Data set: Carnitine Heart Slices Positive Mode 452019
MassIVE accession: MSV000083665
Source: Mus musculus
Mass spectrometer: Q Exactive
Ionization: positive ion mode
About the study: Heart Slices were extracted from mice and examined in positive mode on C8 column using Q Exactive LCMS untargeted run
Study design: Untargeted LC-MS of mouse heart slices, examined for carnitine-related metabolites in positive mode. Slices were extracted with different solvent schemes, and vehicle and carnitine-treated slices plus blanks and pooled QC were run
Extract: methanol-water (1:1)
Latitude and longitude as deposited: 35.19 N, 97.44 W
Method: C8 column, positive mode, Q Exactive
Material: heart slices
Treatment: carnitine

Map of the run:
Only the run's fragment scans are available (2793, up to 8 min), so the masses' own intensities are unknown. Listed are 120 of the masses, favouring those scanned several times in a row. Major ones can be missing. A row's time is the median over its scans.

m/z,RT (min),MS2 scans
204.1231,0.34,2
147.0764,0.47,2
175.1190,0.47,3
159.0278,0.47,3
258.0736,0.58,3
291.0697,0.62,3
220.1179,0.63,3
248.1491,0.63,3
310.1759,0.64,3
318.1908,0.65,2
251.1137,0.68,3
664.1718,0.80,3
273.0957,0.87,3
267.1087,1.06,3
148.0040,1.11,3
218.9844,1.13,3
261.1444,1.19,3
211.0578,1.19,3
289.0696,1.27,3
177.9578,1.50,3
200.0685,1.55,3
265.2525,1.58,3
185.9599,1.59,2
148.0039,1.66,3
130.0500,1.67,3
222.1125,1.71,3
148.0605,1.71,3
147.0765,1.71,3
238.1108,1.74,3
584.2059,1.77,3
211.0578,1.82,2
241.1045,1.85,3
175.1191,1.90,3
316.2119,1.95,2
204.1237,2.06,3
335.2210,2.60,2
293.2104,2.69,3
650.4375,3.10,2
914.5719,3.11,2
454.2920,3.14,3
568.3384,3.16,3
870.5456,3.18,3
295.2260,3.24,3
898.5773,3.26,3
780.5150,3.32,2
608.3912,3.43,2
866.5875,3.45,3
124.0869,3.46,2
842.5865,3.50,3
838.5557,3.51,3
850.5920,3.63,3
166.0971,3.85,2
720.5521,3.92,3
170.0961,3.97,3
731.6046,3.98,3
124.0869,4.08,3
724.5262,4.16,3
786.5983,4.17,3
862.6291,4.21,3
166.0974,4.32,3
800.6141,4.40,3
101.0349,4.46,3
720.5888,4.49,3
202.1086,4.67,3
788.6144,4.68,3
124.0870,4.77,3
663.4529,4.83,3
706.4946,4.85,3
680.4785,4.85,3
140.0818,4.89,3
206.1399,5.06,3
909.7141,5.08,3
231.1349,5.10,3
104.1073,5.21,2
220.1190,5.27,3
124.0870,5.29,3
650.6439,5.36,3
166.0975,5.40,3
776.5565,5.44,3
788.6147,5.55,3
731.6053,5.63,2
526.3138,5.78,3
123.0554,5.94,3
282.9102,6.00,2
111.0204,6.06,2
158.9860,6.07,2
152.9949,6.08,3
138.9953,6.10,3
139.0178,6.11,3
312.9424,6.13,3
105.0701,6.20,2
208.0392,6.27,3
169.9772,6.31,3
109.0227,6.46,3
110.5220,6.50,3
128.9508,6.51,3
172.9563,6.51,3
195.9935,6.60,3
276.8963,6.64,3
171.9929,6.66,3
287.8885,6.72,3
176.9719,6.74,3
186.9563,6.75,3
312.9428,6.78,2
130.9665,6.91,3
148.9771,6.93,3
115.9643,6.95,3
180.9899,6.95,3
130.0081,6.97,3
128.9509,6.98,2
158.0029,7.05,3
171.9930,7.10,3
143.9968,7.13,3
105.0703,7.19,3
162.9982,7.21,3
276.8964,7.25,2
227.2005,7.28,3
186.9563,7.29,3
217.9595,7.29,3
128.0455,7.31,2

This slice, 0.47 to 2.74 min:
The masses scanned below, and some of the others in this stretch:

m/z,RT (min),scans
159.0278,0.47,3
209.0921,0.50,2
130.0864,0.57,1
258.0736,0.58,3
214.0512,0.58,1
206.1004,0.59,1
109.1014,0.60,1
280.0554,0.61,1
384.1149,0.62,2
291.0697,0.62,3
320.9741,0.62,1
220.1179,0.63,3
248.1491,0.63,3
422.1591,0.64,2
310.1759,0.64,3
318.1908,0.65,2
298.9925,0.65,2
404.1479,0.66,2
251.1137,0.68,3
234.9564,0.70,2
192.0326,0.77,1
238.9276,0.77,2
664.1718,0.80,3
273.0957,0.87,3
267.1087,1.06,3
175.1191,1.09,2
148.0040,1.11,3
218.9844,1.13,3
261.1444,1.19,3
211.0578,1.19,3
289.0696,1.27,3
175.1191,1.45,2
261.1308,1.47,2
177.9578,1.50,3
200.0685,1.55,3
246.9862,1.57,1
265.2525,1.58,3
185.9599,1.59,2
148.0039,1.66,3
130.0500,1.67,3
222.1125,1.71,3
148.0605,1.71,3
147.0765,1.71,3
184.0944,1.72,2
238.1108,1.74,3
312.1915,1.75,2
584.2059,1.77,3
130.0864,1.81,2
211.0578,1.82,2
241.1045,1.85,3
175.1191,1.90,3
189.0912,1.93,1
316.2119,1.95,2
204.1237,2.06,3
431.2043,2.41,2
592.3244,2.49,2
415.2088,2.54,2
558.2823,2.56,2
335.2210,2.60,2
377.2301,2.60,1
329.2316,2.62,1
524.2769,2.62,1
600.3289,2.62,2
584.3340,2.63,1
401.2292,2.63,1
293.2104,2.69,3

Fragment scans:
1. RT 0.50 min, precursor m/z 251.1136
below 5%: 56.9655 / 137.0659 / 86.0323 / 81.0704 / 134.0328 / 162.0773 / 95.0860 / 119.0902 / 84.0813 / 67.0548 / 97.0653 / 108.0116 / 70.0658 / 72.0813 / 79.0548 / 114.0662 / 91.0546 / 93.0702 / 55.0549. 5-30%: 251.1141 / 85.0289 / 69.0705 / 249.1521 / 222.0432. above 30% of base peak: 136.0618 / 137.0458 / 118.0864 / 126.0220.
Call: Ion formula probably C11H15N4O3+.
Peak assignments: 251.1141 C11H15N4O3+ precursor; 137.0458 C5H5N4O+; 118.0864 C5H12NO2+; 95.0860 C7H11+; 85.0289 C4H5O2+; 81.0704 C6H9+; 69.0705 C5H9+
Candidates for C11H14N4O3 [M+H]+, with the chance of each: Aristeromycin M, CC1CC(n2cnc3c(=O)[nH]cnc32)C(O)C1O 0.10; O=c1[nH]cnc2c1ncn2C1CC(CO)C1CO 0.03; something else 0.87

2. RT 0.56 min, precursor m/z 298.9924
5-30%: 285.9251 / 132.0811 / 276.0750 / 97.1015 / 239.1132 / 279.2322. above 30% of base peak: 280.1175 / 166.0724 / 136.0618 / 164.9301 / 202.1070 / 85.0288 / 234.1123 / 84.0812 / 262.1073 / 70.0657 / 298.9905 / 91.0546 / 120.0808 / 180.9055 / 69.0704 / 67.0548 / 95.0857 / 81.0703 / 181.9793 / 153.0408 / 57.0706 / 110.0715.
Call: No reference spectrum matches. No formula scored well. Low-mass fragments fit 97.1015 C7H13+, 95.0857 C7H11+, 91.0546 C7H7+, 85.0288 C4H5O2+, 84.0812 C5H10N+, 81.0703 C6H9+, 70.0657 C4H8N+, 69.0704 C5H9+, 67.0548 C5H7+, 57.0706 C4H9+. Possible markers: 91.0546 (benzyl or tropylium), 84.0812 (lysine or pipecolate immonium), 70.0657 (proline immonium).

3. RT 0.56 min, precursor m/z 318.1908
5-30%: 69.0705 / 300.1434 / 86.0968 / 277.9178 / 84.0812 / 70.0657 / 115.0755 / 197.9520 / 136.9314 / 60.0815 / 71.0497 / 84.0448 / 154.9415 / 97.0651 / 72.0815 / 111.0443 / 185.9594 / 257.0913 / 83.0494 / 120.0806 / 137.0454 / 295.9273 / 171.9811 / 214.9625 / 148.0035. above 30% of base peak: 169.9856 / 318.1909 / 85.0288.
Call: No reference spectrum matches. No formula scored well. Low-mass fragments fit 97.0651 C6H9O+, 86.0968 C5H12N+, 85.0288 C4H5O2+, 84.0812 C5H10N+, 84.0448 C4H6NO+, 83.0494 C5H7O+, 72.0815 C4H10N+, 71.0497 C4H7O+, 70.0657 C4H8N+, 69.0705 C5H9+, 60.0815 C3H10N+. Possible markers: 86.0968 (leucine or isoleucine immonium), 85.0288 (the acylcarnitine marker), 84.0812 (lysine or pipecolate immonium).

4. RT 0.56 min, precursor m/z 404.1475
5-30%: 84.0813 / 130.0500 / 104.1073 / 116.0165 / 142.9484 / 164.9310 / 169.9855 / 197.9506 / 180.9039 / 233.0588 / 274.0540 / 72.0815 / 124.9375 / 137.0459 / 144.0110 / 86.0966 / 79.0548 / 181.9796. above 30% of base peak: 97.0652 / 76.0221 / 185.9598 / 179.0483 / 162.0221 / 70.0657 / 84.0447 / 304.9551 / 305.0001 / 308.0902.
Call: Ion formula probably C16H26N3O7S+. Class: Carboxylic acids and derivatives.
Peak assignments: 308.0902 C13H14N3O6+; 274.0540 C14H12NO3S+; 233.0588 C8H13N2O4S+; 162.0221 C5H8NO3S+; 144.0110 C5H6NO2S+; 130.0500 C5H8NO3+; 116.0165 C4H6NOS+; 104.1073 C5H14NO+; 97.0652 C6H9O+; 86.0966 C5H12N+; 84.0813 C5H10N+; 84.0447 C4H6NO+; 79.0548 C6H7+; 76.0221 C2H6NS+; 72.0815 C4H10N+; 70.0657 C4H8N+

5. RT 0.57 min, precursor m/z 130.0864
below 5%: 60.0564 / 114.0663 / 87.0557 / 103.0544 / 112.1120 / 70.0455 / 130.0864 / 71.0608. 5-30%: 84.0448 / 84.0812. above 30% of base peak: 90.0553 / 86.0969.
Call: C6H12NO2+; most likely C6H11NO2 as [M+H]+. No structure assigned. Class: Carboxylic acids and derivatives.
Peak assignments: 130.0864 C6H12NO2+ precursor; 90.0553 C3H8NO2+; 86.0969 C5H12N+; 84.0812 C5H10N+; 84.0448 C4H6NO+
Candidates for C6H11NO2 [M+H]+, with the chance of each: 2-(prop-1-en-2-ylamino)propanoic acid, C=C(C)NC(C)C(=O)O 0.17; something else 0.83

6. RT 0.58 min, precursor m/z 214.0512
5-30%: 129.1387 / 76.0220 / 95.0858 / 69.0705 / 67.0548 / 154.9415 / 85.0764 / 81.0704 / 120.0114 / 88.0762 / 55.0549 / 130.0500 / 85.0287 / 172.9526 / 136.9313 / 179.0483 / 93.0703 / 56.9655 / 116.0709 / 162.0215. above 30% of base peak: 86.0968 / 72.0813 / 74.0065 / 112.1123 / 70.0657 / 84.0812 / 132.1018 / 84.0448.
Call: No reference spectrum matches. No formula scored well. Low-mass fragments fit 85.0764 C4H9N2+.

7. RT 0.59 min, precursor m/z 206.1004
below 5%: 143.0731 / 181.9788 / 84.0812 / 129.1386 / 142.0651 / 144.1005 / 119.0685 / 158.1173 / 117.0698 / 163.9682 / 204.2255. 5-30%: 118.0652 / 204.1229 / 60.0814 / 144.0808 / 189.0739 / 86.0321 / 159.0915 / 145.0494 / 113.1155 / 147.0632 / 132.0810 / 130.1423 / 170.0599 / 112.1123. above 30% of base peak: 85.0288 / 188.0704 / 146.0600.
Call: [M+H]+ of C11H12N2O2, probably Tryptophan, NC(Cc1c[nH]c2ccccc12)C(=O)O. Class: Indoles and derivatives. The selected precursor is its M+1 isotope peak.

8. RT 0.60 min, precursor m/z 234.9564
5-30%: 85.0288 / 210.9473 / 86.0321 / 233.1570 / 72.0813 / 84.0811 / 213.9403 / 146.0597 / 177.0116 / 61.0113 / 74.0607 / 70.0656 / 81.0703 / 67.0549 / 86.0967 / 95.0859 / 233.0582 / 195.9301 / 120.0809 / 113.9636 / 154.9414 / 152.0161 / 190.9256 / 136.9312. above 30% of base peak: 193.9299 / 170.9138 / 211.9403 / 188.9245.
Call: Likely inorganic or metal-containing ion.

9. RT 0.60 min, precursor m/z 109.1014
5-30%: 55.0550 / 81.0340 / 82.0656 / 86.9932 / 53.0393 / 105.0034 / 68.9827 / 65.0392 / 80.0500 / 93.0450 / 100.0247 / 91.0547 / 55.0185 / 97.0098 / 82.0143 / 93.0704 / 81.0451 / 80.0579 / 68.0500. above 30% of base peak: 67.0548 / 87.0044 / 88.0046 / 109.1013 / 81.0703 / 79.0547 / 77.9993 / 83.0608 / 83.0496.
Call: Ion formula probably C8H13+. A better scan would help confirm this. Some main peaks are unassigned, so the spectrum may be mixed.

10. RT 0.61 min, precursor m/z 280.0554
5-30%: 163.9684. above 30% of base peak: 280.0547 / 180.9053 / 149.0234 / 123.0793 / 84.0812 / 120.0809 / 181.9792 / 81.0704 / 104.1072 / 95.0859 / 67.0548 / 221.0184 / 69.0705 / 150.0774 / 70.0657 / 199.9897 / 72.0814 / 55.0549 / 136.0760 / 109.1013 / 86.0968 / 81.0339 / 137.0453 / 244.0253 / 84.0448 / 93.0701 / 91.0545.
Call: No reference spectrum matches. No formula scored well. Low-mass fragments fit 84.0448 C4H6NO+, 81.0339 C5H5O+, 72.0814 C4H10N+, 70.0657 C4H8N+, 69.0705 C5H9+, 67.0548 C5H7+, 55.0549 C4H7+. Possible markers: 84.0448 (glutamate or glutamine fragment), 70.0657 (proline immonium).

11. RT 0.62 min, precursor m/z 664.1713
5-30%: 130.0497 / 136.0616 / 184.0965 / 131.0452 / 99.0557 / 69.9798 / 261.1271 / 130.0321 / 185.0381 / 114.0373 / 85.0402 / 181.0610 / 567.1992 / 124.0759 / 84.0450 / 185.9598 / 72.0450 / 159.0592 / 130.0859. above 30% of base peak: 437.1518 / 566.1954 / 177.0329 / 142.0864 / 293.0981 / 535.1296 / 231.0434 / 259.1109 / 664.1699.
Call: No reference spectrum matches. No formula scored well. Precursor loses H3PO4 to 566.1954, C5H7NO3 to 535.1296. Low-mass fragments fit 130.0497 C5H8NO3+, 99.0557 C4H7N2O+, 85.0402 C3H5N2O+, 84.0450 C4H6NO+, 72.0450 C3H6NO+. Possible markers: 84.0450 (glutamate or glutamine fragment).

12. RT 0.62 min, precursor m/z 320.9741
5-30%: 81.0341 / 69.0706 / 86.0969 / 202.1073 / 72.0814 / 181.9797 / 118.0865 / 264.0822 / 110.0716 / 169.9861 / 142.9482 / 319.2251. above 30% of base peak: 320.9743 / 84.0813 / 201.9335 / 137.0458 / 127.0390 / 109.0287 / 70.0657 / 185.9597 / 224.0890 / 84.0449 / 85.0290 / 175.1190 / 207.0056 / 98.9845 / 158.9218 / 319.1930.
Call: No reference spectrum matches. No formula scored well. Precursor loses C6H10O5 to 158.9218. Low-mass fragments fit 118.0865 C5H12NO2+, 110.0716 C5H8N3+, 109.0287 C6H5O2+, 86.0969 C5H12N+, 85.0290 C4H5O2+, 84.0813 C5H10N+, 84.0449 C4H6NO+, 81.0341 C5H5O+, 72.0814 C4H10N+, 70.0657 C4H8N+, 69.0706 C5H9+. Possible markers: 110.0716 (histidine immonium), 86.0969 (leucine or isoleucine immonium), 84.0813 (lysine or pipecolate immonium).

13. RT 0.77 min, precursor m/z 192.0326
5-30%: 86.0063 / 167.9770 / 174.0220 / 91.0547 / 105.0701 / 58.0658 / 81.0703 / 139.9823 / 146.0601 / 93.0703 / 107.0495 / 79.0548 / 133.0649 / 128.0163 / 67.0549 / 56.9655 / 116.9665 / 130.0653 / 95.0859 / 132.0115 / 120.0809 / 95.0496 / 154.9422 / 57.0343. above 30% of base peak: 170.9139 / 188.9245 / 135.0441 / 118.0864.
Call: Ion formula probably C6H10NO4S+. This ion alone may not settle the call. Some main peaks are unassigned, so the spectrum may be mixed.

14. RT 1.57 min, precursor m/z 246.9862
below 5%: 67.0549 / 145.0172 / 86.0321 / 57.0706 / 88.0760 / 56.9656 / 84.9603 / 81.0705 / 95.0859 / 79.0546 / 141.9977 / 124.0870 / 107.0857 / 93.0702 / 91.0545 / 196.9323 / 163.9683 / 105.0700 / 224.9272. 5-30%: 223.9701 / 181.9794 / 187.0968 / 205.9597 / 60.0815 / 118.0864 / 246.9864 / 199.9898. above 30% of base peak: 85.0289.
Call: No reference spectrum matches. No formula scored well.

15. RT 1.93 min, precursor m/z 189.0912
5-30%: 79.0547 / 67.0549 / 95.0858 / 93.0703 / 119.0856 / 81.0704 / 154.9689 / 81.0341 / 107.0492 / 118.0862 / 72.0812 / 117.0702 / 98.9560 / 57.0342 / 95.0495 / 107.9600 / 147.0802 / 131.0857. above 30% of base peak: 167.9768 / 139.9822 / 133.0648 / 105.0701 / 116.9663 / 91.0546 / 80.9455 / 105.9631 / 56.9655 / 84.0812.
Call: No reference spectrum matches. No formula scored well. Low-mass fragments fit 131.0857 C10H11+, 119.0856 C9H11+, 117.0702 C9H9+, 105.0701 C8H9+, 95.0858 C7H11+, 95.0495 C6H7O+, 93.0703 C7H9+, 91.0546 C7H7+, 84.0812 C5H10N+, 81.0704 C6H9+, 81.0341 C5H5O+, 79.0547 C6H7+, 72.0812 C4H10N+, 67.0549 C5H7+, 57.0342 C3H5O+. Possible markers: 91.0546 (benzyl or tropylium), 84.0812 (lysine or pipecolate immonium).

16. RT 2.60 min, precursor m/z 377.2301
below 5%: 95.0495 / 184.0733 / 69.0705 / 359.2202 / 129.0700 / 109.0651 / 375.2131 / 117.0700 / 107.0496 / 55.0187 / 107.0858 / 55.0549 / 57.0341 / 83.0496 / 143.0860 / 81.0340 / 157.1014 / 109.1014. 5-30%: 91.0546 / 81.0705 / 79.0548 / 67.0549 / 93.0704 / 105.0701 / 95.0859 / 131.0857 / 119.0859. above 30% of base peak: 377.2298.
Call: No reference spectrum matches. No formula scored well. Precursor loses H2O to 359.2202. Low-mass fragments fit 157.1014 C12H13+, 143.0860 C11H11+, 131.0857 C10H11+, 129.0700 C10H9+, 119.0859 C9H11+, 117.0700 C9H9+, 109.1014 C8H13+, 109.0651 C7H9O+, 107.0858 C8H11+, 107.0496 C7H7O+, 105.0701 C8H9+, 95.0859 C7H11+, 95.0495 C6H7O+, 93.0704 C7H9+, 91.0546 C7H7+, 83.0496 C5H7O+, 81.0705 C6H9+, 81.0340 C5H5O+, 79.0548 C6H7+, 69.0705 C5H9+, 67.0549 C5H7+, 57.0341 C3H5O+, 55.0549 C4H7+, 55.0187 C3H3O+. Possible markers: 91.0546 (benzyl or tropylium).

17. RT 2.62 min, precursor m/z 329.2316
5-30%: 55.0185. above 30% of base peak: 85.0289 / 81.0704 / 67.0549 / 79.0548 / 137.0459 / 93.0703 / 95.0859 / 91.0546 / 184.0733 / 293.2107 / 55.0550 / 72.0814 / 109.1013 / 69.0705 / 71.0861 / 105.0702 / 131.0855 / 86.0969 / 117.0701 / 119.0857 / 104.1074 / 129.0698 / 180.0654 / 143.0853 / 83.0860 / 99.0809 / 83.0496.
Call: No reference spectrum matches. No formula scored well. Precursor loses 2 H2O to 293.2107. Low-mass fragments fit 131.0855 C10H11+, 129.0698 C10H9+, 119.0857 C9H11+, 117.0701 C9H9+, 109.1013 C8H13+, 105.0702 C8H9+, 104.1074 C5H14NO+, 99.0809 C6H11O+, 95.0859 C7H11+, 93.0703 C7H9+, 91.0546 C7H7+, 86.0969 C5H12N+, 85.0289 C4H5O2+, 83.0860 C6H11+, 83.0496 C5H7O+, 81.0704 C6H9+, 79.0548 C6H7+, 72.0814 C4H10N+, 71.0861 C5H11+, 69.0705 C5H9+, 67.0549 C5H7+, 55.0550 C4H7+, 55.0185 C3H3O+. Possible markers: 104.1074 (choline), 91.0546 (benzyl or tropylium).

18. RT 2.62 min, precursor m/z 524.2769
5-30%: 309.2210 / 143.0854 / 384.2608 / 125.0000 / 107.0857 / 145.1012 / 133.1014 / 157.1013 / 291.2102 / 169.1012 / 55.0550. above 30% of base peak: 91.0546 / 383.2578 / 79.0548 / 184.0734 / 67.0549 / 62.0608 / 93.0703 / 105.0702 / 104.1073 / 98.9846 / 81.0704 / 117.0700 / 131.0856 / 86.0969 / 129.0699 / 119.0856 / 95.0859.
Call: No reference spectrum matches. Ranked ion formulas (unconfirmed): C27H43NO7P+ 0.65. Top candidate: [M+H]+ of C27H42NO7P. Under C27H43NO7P+: assigned product ions: 169.1012 C13H13+, 157.1013 C12H13+, 145.1012 C11H13+, 143.0854 C11H11+, 133.1014 C10H13+, 131.0856 C10H11+, 129.0699 C10H9+, 125.0000 C2H6O4P+, 119.0856 C9H11+, 117.0700 C9H9+, 107.0857 C8H11+, 105.0702 C8H9+, 104.1073 C5H14NO+, 98.9846 H4O4P+, 95.0859 C7H11+, 93.0703 C7H9+, 91.0546 C7H7+, 86.0969 C5H12N+, 81.0704 C6H9+, 79.0548 C6H7+, 67.0549 C5H7+, 62.0608 C2H8NO+, 55.0550 C4H7+. Precursor loses C2H8NO4P to 383.2578.

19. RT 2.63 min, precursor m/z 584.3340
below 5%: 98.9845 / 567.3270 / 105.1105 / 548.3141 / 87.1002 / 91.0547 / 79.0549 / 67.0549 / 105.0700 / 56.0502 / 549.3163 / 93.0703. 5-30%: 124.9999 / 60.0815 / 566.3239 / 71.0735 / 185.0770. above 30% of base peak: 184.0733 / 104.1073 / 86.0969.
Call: A weak lead: LPC 22:6;O, C30H50NO8P, [M+H]+.
Peak assignments: 566.3239 C30H49NO7P+; 124.9999 C2H6O4P+; 104.1073 C5H14NO+; 98.9845 H4O4P+; 86.0969 C5H12N+; 60.0815 C3H10N+

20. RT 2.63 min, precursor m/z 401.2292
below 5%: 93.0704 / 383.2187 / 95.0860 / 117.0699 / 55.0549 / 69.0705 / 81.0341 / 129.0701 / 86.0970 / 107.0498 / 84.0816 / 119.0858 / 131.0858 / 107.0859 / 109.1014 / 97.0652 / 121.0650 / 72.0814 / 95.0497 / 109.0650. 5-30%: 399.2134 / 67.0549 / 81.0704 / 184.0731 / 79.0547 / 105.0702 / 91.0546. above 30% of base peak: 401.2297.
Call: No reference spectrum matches. Ranked ion formulas (unconfirmed): C19H33N2O7+ 0.16. Low-mass fragments fit 131.0858 C10H11+, 129.0701 C10H9+, 119.0858 C9H11+, 117.0699 C9H9+, 109.1014 C8H13+, 107.0859 C8H11+, 107.0498 C7H7O+, 105.0702 C8H9+, 97.0652 C6H9O+, 95.0860 C7H11+, 95.0497 C6H7O+, 93.0704 C7H9+, 91.0546 C7H7+, 86.0970 C5H12N+, 84.0816 C5H10N+, 81.0704 C6H9+, 81.0341 C5H5O+, 79.0547 C6H7+, 72.0814 C4H10N+, 69.0705 C5H9+, 67.0549 C5H7+, 55.0549 C4H7+. Possible markers: 91.0546 (benzyl or tropylium), 84.0816 (lysine or pipecolate immonium).

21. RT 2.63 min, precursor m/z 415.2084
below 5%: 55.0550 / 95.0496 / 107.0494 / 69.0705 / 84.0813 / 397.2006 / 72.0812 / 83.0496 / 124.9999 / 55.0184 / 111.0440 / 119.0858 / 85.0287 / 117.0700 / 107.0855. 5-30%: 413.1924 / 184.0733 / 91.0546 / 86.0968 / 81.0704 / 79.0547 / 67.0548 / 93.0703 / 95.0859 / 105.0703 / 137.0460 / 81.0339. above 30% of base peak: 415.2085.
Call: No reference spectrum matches. Ranked ion formulas (unconfirmed): C19H31N2O8+ 0.13. Precursor loses H2O to 397.2006. Low-mass fragments fit 119.0858 C9H11+, 117.0700 C9H9+, 107.0855 C8H11+, 105.0703 C8H9+, 95.0859 C7H11+, 95.0496 C6H7O+, 93.0703 C7H9+, 91.0546 C7H7+, 86.0968 C5H12N+, 85.0287 C4H5O2+, 84.0813 C5H10N+, 83.0496 C5H7O+, 81.0704 C6H9+, 81.0339 C5H5O+, 79.0547 C6H7+, 72.0812 C4H10N+, 69.0705 C5H9+, 67.0548 C5H7+, 55.0550 C4H7+, 55.0184 C3H3O+. Possible markers: 91.0546 (benzyl or tropylium).

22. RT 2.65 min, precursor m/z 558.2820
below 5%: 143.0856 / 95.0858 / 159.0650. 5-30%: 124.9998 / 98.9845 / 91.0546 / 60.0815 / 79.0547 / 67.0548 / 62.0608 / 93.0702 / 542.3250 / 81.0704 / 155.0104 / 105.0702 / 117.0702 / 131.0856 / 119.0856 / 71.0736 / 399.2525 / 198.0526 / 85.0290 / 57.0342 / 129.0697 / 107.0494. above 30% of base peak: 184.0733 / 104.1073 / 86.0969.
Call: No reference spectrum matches. Ranked ion formulas (unconfirmed): C27H45NO9P+ 0.51. Top candidate: [M+H]+ of C27H44NO9P. Under C27H45NO9P+: assigned ions: 198.0526 C5H13NO5P+, 159.0650 C7H11O4+, 155.0104 C3H8O5P+, 143.0856 C11H11+, 131.0856 C10H11+, 129.0697 C10H9+, 124.9998 C2H6O4P+, 119.0856 C9H11+, 117.0702 C9H9+, 107.0494 C7H7O+, 105.0702 C8H9+, 104.1073 C5H14NO+, 98.9845 H4O4P+, 95.0858 C7H11+, 93.0702 C7H9+, 91.0546 C7H7+, 86.0969 C5H12N+, 85.0290 C4H5O2+, 81.0704 C6H9+, 79.0547 C6H7+, 67.0548 C5H7+, 62.0608 C2H8NO+, 60.0815 C3H10N+, 57.0342 C3H5O+.

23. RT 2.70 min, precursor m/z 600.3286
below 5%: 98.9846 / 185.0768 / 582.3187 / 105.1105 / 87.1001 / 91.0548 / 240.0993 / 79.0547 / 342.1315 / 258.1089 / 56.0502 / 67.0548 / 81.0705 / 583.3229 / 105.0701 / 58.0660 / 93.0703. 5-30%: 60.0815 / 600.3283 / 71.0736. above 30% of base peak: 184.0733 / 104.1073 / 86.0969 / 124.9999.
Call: C30H51NO9P+; most likely C30H50NO9P as [M+H]+. No structure assigned. Class: Glycerophospholipids.
Peak assignments: 600.3283 C30H51NO9P+ precursor; 124.9999 C2H6O4P+; 104.1073 C5H14NO+; 98.9846 H4O4P+; 86.0969 C5H12N+; 60.0815 C3H10N+

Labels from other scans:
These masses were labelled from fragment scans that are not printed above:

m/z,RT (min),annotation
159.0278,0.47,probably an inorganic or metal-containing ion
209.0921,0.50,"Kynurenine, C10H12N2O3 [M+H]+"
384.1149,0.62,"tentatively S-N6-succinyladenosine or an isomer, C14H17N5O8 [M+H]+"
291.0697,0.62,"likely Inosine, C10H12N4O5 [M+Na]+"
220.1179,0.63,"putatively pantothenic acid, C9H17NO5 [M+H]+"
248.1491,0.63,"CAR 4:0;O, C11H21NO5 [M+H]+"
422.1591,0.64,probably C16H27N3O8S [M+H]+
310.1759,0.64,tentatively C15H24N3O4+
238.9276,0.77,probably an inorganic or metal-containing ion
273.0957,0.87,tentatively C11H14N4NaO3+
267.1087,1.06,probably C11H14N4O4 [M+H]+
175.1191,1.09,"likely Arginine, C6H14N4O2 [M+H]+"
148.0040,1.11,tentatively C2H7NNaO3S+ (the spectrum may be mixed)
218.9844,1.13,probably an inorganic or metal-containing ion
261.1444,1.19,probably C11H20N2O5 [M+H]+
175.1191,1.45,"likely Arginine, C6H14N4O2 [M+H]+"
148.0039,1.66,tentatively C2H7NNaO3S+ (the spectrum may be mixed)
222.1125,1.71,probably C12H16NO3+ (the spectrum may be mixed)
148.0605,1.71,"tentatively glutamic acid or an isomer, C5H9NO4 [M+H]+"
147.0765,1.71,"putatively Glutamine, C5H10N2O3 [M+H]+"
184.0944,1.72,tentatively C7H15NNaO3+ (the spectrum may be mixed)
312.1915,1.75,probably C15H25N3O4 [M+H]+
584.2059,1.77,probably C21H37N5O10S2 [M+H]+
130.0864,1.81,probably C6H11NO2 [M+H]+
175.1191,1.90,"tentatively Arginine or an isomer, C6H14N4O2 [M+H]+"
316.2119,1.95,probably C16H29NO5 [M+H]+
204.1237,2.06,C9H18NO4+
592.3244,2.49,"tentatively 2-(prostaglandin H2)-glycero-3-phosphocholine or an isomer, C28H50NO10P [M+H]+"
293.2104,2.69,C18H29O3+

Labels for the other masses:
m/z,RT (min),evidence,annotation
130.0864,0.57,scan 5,probably C6H11NO2 [M+H]+
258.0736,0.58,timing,probably [M+K]+ of the molecule that gives 220.1179 (putatively pantothenic acid)
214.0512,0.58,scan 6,unassigned
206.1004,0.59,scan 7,perhaps an isotope peak of C11H13N2O2+
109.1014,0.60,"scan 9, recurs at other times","tentatively C8H13+ (the spectrum may be mixed) (perhaps background, or a peak's tail)"
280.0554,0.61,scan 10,unassigned
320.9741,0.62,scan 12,unassigned
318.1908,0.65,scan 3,unassigned
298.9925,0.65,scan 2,unassigned
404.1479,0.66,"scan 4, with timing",probably [M+H-H2O]+ of the molecule that gives 422.1591 (C16H27N3O8S)
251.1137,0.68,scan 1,tentatively C11H15N4O3+
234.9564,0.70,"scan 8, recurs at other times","probably an inorganic or metal-containing ion (perhaps background, or a peak's tail)"
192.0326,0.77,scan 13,tentatively C6H10NO4S+ (the spectrum may be mixed)
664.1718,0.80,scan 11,unassigned
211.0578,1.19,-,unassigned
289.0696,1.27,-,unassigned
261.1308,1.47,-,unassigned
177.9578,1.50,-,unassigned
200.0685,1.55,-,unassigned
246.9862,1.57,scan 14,unassigned
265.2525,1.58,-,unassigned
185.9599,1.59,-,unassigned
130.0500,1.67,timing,probably [M+H-NH3]+ of the molecule that gives 147.0765 (putatively Glutamine)
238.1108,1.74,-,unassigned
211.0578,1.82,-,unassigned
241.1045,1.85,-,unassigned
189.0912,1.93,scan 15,unassigned
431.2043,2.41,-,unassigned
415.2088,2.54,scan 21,unassigned
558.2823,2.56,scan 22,unassigned
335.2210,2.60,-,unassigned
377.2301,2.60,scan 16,unassigned
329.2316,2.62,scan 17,unassigned
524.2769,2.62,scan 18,unassigned
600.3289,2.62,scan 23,probably C30H50NO9P [M+H]+
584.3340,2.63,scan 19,"tentatively LPC 22:6;O, C30H50NO8P [M+H]+"
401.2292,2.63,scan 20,unassigned

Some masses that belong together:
- At 0.63 min, 2 masses probably come from one molecule, putatively pantothenic acid (C9H17NO5): 220.1179 [M+H]+ and 258.0736 [M+K]+.
- At 0.64 min, 2 masses probably come from one molecule, C16H27N3O8S: 422.1591 [M+H]+ and 404.1479 [M+H-H2O]+.
- At 1.71 min, 2 masses probably come from one molecule, putatively Glutamine (C5H10N2O3): 147.0765 [M+H]+ and 130.0500 [M+H-NH3]+.